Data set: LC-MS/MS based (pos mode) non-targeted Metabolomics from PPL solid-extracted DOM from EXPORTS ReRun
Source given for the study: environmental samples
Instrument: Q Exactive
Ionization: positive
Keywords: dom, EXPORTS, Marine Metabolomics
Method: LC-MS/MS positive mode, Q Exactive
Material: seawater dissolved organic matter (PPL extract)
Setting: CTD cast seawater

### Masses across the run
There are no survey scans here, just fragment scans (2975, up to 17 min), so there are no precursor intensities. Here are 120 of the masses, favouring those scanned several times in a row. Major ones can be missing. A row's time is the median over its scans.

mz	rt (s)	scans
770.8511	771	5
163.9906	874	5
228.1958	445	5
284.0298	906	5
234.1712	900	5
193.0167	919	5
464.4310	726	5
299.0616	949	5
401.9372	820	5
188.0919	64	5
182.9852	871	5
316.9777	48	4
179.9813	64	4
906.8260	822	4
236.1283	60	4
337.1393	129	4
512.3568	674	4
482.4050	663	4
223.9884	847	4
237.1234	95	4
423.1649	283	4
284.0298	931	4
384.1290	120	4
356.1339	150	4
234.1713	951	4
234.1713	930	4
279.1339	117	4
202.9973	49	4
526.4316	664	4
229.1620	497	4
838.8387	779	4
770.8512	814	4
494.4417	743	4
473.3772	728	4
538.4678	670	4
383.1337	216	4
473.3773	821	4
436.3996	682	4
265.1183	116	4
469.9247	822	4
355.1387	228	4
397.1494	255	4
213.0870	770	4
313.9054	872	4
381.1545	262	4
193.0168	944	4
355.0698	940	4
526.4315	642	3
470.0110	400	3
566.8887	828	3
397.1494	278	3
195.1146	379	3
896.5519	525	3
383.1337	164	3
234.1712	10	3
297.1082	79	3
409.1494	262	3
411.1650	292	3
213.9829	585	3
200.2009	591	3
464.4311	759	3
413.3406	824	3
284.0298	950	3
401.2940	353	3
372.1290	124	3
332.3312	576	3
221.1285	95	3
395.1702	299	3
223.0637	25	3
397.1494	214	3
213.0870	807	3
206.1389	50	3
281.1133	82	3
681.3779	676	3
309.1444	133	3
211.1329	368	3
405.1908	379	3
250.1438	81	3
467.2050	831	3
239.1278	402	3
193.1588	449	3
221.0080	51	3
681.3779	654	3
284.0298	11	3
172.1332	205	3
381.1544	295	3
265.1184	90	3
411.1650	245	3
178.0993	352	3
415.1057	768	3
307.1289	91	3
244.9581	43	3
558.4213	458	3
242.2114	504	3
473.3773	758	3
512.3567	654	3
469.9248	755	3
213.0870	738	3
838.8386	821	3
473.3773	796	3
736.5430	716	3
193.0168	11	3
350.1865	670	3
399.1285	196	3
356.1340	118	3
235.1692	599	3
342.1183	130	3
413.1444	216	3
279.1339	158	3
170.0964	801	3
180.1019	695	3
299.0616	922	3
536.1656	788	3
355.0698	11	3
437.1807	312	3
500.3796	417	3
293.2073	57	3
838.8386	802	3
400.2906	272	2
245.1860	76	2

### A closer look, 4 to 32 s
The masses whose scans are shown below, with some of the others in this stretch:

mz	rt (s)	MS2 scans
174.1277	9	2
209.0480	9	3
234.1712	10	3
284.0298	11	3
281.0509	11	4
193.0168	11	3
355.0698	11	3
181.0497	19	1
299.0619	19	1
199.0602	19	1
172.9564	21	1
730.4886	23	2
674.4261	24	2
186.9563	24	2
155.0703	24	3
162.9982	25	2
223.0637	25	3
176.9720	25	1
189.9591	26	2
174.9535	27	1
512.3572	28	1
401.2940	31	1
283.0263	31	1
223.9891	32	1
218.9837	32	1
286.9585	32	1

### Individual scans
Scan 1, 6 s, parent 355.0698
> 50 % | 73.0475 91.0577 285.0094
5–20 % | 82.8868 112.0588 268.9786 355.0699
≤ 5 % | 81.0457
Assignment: Likely siloxane background ion.

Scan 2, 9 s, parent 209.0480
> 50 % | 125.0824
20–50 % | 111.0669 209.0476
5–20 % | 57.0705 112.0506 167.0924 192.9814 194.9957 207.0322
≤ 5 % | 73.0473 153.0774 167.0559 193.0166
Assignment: Likely siloxane background ion. A better scan would help confirm this.

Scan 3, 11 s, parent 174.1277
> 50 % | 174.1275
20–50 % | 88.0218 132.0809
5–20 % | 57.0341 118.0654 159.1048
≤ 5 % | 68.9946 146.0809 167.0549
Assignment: Tentatively 2,2,4-Trimethyl-1,2-dihydroquinoline, CC1=CC(C)(C)Nc2ccccc21 or a related isomer (C12H15N, [M+H]+).

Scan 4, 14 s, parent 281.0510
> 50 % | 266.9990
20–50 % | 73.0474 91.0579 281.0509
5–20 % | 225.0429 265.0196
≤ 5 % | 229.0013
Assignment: Likely siloxane background ion.

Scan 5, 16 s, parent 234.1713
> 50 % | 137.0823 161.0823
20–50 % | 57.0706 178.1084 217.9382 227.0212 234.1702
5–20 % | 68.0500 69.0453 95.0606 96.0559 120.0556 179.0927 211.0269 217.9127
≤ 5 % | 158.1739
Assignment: C12H20N5+; most likely C12H19N5 as [M+H]+. No structure assigned.
Annotated peaks:
- 234.1702 = C12H20N5+ (precursor)
- 178.1084 = C8H12N5+ loss of C4H8
- 161.0823 = C8H9N4+ loss of C4H11N
- 137.0823 = C6H9N4+ loss of C6H11N
- 120.0556 = C6H6N3+
- 96.0559 = C4H6N3+
- 95.0606 = C5H7N2+
- 69.0453 = C3H5N2+
- 68.0500 = C4H6N+
- 57.0706 = C4H9+

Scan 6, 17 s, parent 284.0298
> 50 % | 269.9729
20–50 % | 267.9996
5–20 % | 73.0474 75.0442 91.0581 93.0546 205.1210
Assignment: Likely inorganic or metal-containing ion. A better scan would help confirm this.

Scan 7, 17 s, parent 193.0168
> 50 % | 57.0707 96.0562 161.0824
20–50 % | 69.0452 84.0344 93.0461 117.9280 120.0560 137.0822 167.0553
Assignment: Likely siloxane background ion. A better scan would help confirm this.

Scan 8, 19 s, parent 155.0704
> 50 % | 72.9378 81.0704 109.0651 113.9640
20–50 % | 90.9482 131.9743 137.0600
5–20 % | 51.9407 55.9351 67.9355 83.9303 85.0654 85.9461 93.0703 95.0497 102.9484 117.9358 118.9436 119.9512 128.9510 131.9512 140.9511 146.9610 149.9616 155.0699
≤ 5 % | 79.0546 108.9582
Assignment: Composition C8H11O3+; not identified further. A better scan would help confirm this. Some main peaks are unassigned, so the spectrum may be mixed.

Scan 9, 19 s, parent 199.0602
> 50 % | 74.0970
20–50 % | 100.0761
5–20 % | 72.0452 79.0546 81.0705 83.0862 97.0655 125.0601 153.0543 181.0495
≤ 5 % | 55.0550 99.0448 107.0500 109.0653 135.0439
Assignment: Composition C9H11O5+; not identified further. Some main peaks are unassigned, so the spectrum may be mixed.

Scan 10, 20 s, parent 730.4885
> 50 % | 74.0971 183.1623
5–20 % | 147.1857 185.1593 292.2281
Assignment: Ranked ion formulas (unconfirmed): C42H68NO9+, score 0.62. If right, neutral C42H67NO9, [M+H]+. Under C42H68NO9+: peaks explained: 292.2281 C18H30NO2+, 74.0971 C4H12N+.

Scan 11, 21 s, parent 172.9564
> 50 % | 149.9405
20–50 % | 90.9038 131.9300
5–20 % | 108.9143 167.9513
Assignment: Likely inorganic or metal-containing ion.

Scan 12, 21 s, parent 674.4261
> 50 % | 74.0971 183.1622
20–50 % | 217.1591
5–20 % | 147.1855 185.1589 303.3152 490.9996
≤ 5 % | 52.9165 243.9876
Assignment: Ranked ion formulas (unconfirmed): C38H60NO9+, score 0.47. Low-mass fragments fit 74.0971 C4H12N+.

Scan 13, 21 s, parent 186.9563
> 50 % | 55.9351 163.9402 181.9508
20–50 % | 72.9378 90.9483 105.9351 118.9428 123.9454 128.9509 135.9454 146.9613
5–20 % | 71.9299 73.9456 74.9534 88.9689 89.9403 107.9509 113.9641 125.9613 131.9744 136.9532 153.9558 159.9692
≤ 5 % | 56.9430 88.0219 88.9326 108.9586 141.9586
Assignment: Likely inorganic or metal-containing ion.

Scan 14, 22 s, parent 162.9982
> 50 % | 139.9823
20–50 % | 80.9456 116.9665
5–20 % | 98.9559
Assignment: Likely inorganic or metal-containing ion.

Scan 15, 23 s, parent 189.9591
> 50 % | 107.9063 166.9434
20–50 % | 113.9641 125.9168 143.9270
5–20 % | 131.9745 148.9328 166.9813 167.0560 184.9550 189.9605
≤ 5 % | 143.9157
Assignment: Likely inorganic or metal-containing ion.

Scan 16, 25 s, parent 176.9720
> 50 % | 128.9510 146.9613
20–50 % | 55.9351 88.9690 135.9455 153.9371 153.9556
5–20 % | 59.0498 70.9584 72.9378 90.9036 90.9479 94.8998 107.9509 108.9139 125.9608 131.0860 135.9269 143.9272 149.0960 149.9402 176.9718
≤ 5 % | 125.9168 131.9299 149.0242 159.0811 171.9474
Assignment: Likely inorganic or metal-containing ion.

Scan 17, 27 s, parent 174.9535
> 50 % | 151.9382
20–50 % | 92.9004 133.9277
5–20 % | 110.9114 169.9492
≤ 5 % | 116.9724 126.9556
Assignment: Likely inorganic or metal-containing ion.

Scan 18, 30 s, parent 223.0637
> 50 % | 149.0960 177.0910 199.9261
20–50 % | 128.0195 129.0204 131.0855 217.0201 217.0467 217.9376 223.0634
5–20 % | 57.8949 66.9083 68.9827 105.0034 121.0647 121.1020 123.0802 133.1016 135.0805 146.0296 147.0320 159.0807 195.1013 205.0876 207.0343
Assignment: Low-mass fragments fit 135.0805 C9H11O+, 131.0855 C10H11+.

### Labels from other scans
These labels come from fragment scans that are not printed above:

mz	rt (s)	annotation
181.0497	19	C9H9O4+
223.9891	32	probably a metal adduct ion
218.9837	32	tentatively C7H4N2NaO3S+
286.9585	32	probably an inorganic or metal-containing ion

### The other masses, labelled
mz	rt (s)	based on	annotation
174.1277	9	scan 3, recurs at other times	tentatively 2,2,4-Trimethyl-1,2-dihydroquinoline or an isomer, C12H15N [M+H]+, usually a lab contaminant (perhaps background, or a peak's tail)
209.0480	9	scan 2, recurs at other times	probably a siloxane background ion (perhaps background, or a peak's tail)
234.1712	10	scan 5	probably C12H19N5 [M+H]+
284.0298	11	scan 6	probably an inorganic or metal-containing ion
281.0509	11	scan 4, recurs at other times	probably a siloxane background ion (perhaps background, or a peak's tail)
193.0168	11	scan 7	probably a siloxane background ion
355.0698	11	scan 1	probably a siloxane background ion
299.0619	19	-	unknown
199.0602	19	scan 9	probably C9H11O5+ (the spectrum may be mixed)
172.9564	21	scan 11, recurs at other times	probably an inorganic or metal-containing ion (perhaps background, or a peak's tail)
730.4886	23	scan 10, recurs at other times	unknown (perhaps background, or a peak's tail)
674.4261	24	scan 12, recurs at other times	unknown (perhaps background, or a peak's tail)
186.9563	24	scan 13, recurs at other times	probably an inorganic or metal-containing ion (perhaps background, or a peak's tail)
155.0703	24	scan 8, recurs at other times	probably C8H11O3+ (the spectrum may be mixed) (perhaps background, or a peak's tail)
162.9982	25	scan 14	probably an inorganic or metal-containing ion
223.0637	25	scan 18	unknown
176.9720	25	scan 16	probably an inorganic or metal-containing ion
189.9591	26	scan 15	probably an inorganic or metal-containing ion
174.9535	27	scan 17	probably an inorganic or metal-containing ion
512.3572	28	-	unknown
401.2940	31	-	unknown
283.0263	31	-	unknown